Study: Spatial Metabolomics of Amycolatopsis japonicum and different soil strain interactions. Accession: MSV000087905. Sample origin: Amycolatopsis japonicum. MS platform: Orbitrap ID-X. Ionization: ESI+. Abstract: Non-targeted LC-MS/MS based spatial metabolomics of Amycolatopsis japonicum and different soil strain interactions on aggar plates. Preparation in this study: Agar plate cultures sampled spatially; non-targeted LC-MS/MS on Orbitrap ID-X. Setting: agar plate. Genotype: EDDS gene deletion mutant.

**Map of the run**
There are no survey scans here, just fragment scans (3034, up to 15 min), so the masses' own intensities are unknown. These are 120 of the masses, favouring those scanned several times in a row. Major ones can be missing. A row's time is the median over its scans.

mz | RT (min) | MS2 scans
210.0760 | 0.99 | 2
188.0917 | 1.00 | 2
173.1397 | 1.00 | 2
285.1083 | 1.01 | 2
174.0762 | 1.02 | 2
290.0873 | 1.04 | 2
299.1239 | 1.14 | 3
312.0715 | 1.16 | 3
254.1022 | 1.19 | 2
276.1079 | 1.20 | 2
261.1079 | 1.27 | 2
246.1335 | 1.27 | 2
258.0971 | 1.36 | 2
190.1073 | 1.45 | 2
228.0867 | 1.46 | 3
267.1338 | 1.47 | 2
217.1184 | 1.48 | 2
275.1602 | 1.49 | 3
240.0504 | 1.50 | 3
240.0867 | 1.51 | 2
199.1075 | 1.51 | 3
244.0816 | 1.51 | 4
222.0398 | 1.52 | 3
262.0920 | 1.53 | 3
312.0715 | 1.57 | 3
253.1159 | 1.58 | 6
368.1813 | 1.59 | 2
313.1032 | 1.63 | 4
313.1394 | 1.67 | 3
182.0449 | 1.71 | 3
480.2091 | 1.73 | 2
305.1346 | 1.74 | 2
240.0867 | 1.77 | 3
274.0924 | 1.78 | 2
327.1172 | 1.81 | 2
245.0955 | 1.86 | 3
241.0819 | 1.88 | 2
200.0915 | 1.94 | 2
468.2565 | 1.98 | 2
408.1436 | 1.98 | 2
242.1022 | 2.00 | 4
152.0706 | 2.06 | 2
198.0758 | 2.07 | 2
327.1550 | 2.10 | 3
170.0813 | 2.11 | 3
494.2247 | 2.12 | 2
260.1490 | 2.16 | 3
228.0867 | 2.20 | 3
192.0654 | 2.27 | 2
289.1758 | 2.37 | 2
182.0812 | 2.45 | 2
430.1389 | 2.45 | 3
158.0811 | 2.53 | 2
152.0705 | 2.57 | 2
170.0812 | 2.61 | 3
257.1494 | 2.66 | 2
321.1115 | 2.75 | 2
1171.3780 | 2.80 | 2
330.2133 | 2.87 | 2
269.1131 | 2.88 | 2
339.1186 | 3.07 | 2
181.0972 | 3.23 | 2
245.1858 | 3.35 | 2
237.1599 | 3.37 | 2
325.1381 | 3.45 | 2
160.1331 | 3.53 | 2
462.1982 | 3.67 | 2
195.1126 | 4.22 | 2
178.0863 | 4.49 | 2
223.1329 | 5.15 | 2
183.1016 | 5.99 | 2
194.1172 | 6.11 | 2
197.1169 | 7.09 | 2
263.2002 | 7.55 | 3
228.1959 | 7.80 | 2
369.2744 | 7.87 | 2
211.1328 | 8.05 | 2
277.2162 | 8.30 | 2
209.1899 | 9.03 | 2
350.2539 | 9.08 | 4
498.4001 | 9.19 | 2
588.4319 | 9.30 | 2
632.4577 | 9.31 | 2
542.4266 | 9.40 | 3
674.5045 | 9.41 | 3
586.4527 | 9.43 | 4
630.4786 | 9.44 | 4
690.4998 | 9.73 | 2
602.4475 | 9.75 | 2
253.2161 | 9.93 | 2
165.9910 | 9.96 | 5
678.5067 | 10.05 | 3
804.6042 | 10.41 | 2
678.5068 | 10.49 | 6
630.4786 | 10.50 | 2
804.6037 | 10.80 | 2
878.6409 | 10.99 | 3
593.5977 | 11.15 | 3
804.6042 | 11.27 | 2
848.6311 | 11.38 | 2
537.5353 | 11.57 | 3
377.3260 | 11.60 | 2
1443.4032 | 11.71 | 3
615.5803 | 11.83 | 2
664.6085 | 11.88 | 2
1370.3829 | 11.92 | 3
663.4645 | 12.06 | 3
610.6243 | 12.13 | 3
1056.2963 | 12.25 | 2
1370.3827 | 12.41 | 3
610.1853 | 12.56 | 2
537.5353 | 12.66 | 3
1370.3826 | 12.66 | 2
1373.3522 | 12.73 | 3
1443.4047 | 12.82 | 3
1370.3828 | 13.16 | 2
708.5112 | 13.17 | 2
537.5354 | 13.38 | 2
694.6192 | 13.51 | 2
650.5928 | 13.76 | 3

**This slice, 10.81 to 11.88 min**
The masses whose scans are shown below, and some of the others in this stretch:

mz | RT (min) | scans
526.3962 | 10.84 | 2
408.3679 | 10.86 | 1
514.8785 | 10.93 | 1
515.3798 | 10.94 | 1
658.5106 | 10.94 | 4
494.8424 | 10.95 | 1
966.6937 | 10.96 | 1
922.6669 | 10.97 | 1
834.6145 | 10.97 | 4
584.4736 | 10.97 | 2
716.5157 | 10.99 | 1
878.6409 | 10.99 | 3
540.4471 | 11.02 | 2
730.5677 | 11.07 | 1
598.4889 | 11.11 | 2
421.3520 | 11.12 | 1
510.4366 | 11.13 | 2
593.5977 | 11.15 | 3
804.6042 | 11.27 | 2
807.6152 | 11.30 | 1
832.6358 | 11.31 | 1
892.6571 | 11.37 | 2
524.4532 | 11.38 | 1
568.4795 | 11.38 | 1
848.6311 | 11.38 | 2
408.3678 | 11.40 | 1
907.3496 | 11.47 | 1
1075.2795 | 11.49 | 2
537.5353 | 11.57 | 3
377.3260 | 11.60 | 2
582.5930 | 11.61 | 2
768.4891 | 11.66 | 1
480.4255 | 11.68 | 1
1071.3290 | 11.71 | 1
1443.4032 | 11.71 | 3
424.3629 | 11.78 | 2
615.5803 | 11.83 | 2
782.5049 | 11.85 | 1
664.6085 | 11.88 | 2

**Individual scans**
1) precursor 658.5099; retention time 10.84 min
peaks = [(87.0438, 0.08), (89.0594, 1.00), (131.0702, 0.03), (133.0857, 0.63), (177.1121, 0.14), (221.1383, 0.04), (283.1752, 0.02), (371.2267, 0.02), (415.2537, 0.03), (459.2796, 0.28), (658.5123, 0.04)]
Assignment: Likely formula C33H68O11 ([M+NH4]+, ion C33H72NO11+). (p = 0.78). Class: Organooxygen compounds.
Structure candidates for C33H68O11 [M+NH4]+, most likely first: C13-Alcohol-10-ethoxylate, CCCCCCCCCCCCCOCCOCCOCCOCCOCCOCCOCCOCCOCCOCCO 0.23; CCCCCCCCCCCC(C)OCCOCCOCCOCCOCCOCCOCCOCCOCCOCCO 0.20; CC(C)CCCCCCCCCCOCCOCCOCCOCCOCCOCCOCCOCCOCCOCCO 0.05; other 0.52
Peak assignments: 87.0438 C4H7O2+; 89.0594 C4H9O2+; 133.0857 C6H13O3+; 177.1121 C8H17O4+; 459.2796 C20H43O11+; 658.5123 C33H72NO11+ precursor

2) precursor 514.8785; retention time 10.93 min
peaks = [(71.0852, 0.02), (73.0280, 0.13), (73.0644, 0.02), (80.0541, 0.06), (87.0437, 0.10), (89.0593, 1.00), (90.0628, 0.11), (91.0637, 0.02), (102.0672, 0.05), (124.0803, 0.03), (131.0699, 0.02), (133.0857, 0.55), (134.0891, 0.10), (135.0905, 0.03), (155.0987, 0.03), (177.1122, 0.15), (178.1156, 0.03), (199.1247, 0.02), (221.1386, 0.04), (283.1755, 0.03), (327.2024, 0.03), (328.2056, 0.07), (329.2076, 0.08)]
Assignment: Small ions: 133.0857 C6H13O3+, 89.0593 C4H9O2+, 87.0437 C4H7O2+, 73.0280 C3H5O2+. Often a marker: 133.0857 (polyethylene glycol unit), 89.0593 (polyethylene glycol unit); isomers are possible.

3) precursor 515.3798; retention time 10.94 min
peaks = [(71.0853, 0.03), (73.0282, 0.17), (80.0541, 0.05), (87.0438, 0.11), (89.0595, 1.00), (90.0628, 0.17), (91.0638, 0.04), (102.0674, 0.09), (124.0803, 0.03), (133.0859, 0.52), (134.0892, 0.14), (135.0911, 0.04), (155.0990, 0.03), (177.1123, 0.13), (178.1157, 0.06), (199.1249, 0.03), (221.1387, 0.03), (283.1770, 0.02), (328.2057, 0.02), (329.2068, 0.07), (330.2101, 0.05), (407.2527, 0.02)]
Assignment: Small ions: 133.0859 C6H13O3+, 89.0595 C4H9O2+, 87.0438 C4H7O2+, 73.0282 C3H5O2+. Often a marker: 133.0859 (polyethylene glycol unit), 89.0595 (polyethylene glycol unit); isomers are possible. Formula candidates: C26H51N4O6+, score 0.09.

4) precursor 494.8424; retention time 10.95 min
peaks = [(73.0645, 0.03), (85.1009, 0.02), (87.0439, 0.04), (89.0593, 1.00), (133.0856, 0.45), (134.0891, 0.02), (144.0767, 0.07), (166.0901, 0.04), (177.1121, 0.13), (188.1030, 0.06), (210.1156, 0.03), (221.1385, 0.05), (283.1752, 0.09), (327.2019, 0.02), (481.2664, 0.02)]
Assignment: Small ions: 144.0767 C5H10N3O2+, 133.0856 C6H13O3+, 89.0593 C4H9O2+. Often a marker: 133.0856 (polyethylene glycol unit), 89.0593 (polyethylene glycol unit); isomers are possible.

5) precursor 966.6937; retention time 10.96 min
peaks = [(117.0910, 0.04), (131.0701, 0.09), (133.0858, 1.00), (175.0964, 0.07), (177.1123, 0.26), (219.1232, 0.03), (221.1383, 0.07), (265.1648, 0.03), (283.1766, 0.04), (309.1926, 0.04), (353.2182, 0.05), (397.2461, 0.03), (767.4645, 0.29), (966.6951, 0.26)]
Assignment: Likely formula C47H96O18 ([M+NH4]+, ion C47H100NO18+). (p = 0.80).
Peak assignments: 117.0910 C6H13O2+; 131.0701 C6H11O3+; 133.0858 C6H13O3+; 175.0964 C8H15O4+; 177.1123 C8H17O4+; 221.1383 C10H21O5+; 767.4645 C34H71O18+; 966.6951 C47H100NO18+ precursor

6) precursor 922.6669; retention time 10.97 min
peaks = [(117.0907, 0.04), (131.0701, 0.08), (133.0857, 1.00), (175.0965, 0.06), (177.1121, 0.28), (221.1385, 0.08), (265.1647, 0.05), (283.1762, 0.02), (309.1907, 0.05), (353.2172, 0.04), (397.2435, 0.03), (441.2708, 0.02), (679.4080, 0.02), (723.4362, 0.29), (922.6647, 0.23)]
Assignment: Ion formula probably C45H96NO17+. (p = 0.61).
Structure candidates for C45H92O17 [M+NH4]+, most likely first: CCCCCCCCCCCCCOCCOCCOCCOCCOCCOCCOCCOCCOCCOCCOCCOCCOCCOCCOCCOCCO 0.32; other 0.68
Peak assignments: 117.0907 C6H13O2+; 131.0701 C6H11O3+; 133.0857 C6H13O3+; 175.0965 C8H15O4+; 177.1121 C8H17O4+; 221.1385 C10H21O5+; 265.1647 C12H25O6+; 309.1907 C14H29O7+; 723.4362 C32H67O17+; 922.6647 C45H96NO17+ precursor

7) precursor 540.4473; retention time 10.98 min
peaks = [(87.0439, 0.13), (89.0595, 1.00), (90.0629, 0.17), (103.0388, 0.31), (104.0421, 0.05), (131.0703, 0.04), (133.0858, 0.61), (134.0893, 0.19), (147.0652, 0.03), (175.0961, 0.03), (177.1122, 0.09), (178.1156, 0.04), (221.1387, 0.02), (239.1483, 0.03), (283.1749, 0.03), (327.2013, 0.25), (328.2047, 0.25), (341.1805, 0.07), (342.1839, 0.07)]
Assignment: [M+NH4]+ of C28H58O8; a weak lead is CCCCCCCCCCCCCCOCCOCCOCCOCCOCCOCCOCCO or something close to it. (p = 0.54). Class: Organooxygen compounds. This scan alone may not settle the call.
Peak assignments: 87.0439 C4H7O2+; 103.0388 C4H7O3+; 131.0703 C6H11O3+; 327.2013 C14H31O8+

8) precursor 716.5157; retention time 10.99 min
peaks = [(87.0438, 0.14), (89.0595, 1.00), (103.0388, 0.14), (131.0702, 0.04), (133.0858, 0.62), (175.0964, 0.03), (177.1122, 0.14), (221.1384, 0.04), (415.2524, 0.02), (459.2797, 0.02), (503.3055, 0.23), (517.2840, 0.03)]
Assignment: Likely formula C35H70O13 ([M+NH4]+, ion C35H74NO13+). (p = 0.91). Class: Carboxylic acids and derivatives.
Structure candidates for C35H70O13 [M+NH4]+, most likely first: CCCCCCCCCCCCCOCCOCCOCCOCCOCCOCCOCCOCCOCCOCCOCC(=O)O 0.23; CCCCCCCCCOCCOCCOCCOCCOCCOCCOCCOCCOCCOCCOCC(=O)OC(C)(C)C (in silico) 0.05; other 0.72
Peak assignments: 87.0438 C4H7O2+; 89.0595 C4H9O2+; 103.0388 C4H7O3+; 133.0858 C6H13O3+; 177.1122 C8H17O4+; 221.1384 C10H21O5+; 503.3055 C22H47O12+

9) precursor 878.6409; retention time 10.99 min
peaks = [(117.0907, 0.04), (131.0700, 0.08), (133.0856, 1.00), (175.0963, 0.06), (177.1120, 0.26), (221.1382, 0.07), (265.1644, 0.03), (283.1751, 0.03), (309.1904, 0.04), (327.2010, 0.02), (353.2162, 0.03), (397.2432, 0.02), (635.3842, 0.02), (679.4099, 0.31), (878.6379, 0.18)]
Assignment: Ion formula probably C43H92NO16+. (p = 0.61).
Structure candidates for C43H88O16 [M+NH4]+, most likely first: CCCCCCCCCCCCCOCCOCCOCCOCCOCCOCCOCCOCCOCCOCCOCCOCCOCCOCCOCCO 0.32; other 0.68
Peak assignments: 131.0700 C6H11O3+; 133.0856 C6H13O3+; 175.0963 C8H15O4+; 177.1120 C8H17O4+; 221.1382 C10H21O5+; 309.1904 C14H29O7+; 679.4099 C30H63O16+; 878.6379 C43H92NO16+ precursor

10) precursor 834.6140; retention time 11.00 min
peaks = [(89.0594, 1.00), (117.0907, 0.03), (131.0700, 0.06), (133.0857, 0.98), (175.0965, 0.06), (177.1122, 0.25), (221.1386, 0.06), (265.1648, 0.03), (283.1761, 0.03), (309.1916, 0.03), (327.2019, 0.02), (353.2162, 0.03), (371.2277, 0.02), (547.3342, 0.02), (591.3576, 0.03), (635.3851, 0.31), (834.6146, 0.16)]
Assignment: Likely formula C41H84O15 ([M+NH4]+, ion C41H88NO15+). (p = 0.75). Class: Organooxygen compounds. This scan alone may not settle the call.
Structure candidates for C41H84O15 [M+NH4]+, most likely first: CCCCCCCCCCCCCOCCOCCOCCOCCOCCOCCOCCOCCOCCOCCOCCOCCOCCOCCO 0.35; CC(C)CCCCCCCCCCOCCOCCOCCOCCOCCOCCOCCOCCOCCOCCOCCOCCOCCOCCO 0.03; other 0.62
Peak assignments: 89.0594 C4H9O2+; 131.0700 C6H11O3+; 133.0857 C6H13O3+; 175.0965 C8H15O4+; 177.1122 C8H17O4+; 221.1386 C10H21O5+; 635.3851 C28H59O15+; 834.6146 C41H88NO15+ precursor

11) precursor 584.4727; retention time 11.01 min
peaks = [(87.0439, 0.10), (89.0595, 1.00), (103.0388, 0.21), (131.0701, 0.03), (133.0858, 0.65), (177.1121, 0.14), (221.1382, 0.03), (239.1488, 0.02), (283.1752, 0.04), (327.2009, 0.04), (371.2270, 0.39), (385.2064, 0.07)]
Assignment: [M+NH4]+ of C30H62O9; a weak lead is CCCCCCCCCCCCCCOCCOCCOCCOCCOCCOCCOCCOCCO or something close to it. (p = 0.58).
Peak assignments: 87.0439 C4H7O2+; 89.0595 C4H9O2+; 103.0388 C4H7O3+; 133.0858 C6H13O3+; 177.1121 C8H17O4+; 283.1752 C12H27O7+; 371.2270 C16H35O9+

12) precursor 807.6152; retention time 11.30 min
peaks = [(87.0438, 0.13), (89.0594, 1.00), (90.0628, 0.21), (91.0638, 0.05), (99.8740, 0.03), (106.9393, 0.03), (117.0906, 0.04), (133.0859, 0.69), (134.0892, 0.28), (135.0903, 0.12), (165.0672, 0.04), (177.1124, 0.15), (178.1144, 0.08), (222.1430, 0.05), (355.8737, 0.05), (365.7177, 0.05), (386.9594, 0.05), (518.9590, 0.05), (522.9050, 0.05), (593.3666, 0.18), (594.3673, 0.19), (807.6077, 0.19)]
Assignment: Ion formula probably C39H87N2O14+. Another ion of the same compound would help confirm this. (p = 0.66).
Peak assignments: 87.0438 C4H7O2+; 89.0594 C4H9O2+; 133.0859 C6H13O3+; 177.1124 C8H17O4+; 807.6077 C39H87N2O14+ precursor

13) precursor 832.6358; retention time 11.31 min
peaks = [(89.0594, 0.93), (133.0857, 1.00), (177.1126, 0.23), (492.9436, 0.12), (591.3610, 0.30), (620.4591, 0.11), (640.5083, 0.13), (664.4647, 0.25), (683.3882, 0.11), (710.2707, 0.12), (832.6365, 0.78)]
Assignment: Likely formula C42H86O14 ([M+NH4]+, ion C42H90NO14+). (p = 0.89). Class: Organooxygen compounds. This scan alone may not settle the call.
Structure candidates for C42H86O14 [M+NH4]+, most likely first: CCCCCCCCCCCCCCCCOCCOCCOCCOCCOCCOCCOCCOCCOCCOCCOCCOCCOCCO 0.40; other 0.60
Peak assignments: 89.0594 C4H9O2+; 133.0857 C6H13O3+; 177.1126 C8H17O4+; 832.6365 C42H90NO14+ precursor

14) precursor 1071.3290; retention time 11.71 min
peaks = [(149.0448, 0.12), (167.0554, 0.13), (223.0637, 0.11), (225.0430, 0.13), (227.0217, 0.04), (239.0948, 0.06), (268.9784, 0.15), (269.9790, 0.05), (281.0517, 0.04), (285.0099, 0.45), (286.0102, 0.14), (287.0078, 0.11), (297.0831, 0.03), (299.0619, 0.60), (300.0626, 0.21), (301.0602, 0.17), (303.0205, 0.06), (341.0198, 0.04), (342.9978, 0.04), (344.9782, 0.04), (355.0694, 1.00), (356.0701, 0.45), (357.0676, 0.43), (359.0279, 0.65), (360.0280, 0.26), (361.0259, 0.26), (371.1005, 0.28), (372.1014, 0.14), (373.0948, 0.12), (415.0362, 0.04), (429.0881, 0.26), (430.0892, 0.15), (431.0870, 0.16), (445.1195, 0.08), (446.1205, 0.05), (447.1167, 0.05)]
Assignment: Likely siloxane background ion. (p = 0.95)

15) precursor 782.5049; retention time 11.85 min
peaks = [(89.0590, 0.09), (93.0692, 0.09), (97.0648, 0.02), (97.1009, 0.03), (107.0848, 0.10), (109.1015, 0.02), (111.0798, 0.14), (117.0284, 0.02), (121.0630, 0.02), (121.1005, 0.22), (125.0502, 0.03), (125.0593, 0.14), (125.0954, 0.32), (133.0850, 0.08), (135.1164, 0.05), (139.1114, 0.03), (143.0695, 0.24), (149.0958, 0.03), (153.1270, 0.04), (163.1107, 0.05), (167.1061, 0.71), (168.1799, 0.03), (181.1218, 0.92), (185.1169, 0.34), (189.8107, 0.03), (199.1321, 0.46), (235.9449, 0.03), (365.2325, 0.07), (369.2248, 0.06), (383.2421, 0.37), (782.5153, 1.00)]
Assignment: [M+NH4]+ of Dinactin (C42H68O12); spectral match. CCC1CC2CCC(O2)C(C)C(=O)OC(C)CC2CCC(O2)C(C)C(=O)OC(CC)CC2CCC(O2)C(C)C(=O)OC(C)CC2CCC(O2)C(C)C(=O)O1.
Peak assignments: 93.0692 C7H9+; 111.0798 C7H11O+; 121.1005 C9H13+; 125.0954 C8H13O+; 143.0695 C7H11O3+; 163.1107 C11H15O+; 167.1061 C10H15O2+; 181.1218 C11H17O2+; 185.1169 C10H17O3+; 199.1321 C11H19O3+; 365.2325 C21H33O5+; 383.2421 C21H35O6+

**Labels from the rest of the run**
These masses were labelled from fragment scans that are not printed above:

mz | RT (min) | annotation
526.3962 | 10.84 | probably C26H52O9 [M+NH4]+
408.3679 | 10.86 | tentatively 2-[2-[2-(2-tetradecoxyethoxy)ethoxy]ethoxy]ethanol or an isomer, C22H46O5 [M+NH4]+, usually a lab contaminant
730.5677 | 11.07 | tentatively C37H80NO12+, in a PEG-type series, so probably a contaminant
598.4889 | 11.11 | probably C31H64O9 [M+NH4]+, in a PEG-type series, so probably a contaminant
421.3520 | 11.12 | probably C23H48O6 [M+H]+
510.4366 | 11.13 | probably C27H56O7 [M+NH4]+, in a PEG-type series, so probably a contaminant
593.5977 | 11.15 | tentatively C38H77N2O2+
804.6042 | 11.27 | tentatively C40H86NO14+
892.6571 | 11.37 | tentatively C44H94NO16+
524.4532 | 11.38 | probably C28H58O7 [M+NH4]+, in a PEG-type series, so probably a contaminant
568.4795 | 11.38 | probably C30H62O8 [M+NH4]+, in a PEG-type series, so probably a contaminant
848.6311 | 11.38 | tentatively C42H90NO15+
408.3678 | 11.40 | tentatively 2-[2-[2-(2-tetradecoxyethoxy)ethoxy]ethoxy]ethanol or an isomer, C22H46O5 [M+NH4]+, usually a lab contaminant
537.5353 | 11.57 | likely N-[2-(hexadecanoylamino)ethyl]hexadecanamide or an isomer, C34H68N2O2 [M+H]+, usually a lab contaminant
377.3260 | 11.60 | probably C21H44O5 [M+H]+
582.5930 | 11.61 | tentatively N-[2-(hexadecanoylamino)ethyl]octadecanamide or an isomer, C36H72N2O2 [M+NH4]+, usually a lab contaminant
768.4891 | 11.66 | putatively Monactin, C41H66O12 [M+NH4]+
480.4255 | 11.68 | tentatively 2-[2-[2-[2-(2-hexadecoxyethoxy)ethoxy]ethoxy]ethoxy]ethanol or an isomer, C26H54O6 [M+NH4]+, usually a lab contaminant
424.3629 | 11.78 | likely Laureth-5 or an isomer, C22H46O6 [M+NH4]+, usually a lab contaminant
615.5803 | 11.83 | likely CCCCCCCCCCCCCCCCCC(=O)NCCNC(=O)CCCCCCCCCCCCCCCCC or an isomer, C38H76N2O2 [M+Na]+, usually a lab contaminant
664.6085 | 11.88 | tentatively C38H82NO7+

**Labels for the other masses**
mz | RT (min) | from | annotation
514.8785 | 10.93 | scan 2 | no label
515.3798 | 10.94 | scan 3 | no label
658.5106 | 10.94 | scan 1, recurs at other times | probably C33H68O11 [M+NH4]+ (perhaps background, or a peak's tail)
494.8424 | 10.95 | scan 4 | no label
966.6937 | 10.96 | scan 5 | probably C47H96O18 [M+NH4]+
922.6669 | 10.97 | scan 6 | tentatively C45H96NO17+
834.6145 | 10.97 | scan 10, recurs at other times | probably C41H84O15 [M+NH4]+ (perhaps background, or a peak's tail)
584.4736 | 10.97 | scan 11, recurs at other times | tentatively CCCCCCCCCCCCCCOCCOCCOCCOCCOCCOCCOCCOCCO or an isomer, C30H62O9 [M+NH4]+, usually a lab contaminant (perhaps background, or a peak's tail)
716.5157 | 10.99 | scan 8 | probably C35H70O13 [M+NH4]+
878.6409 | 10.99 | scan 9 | tentatively C43H92NO16+
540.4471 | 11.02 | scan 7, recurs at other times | tentatively CCCCCCCCCCCCCCOCCOCCOCCOCCOCCOCCOCCO or an isomer, C28H58O8 [M+NH4]+, usually a lab contaminant (perhaps background, or a peak's tail)
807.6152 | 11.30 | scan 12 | tentatively C39H87N2O14+
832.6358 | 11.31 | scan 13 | probably C42H86O14 [M+NH4]+
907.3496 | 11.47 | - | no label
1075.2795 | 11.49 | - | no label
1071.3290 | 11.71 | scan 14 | probably a siloxane background ion
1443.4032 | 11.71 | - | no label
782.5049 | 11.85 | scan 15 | putatively Dinactin, C42H68O12 [M+NH4]+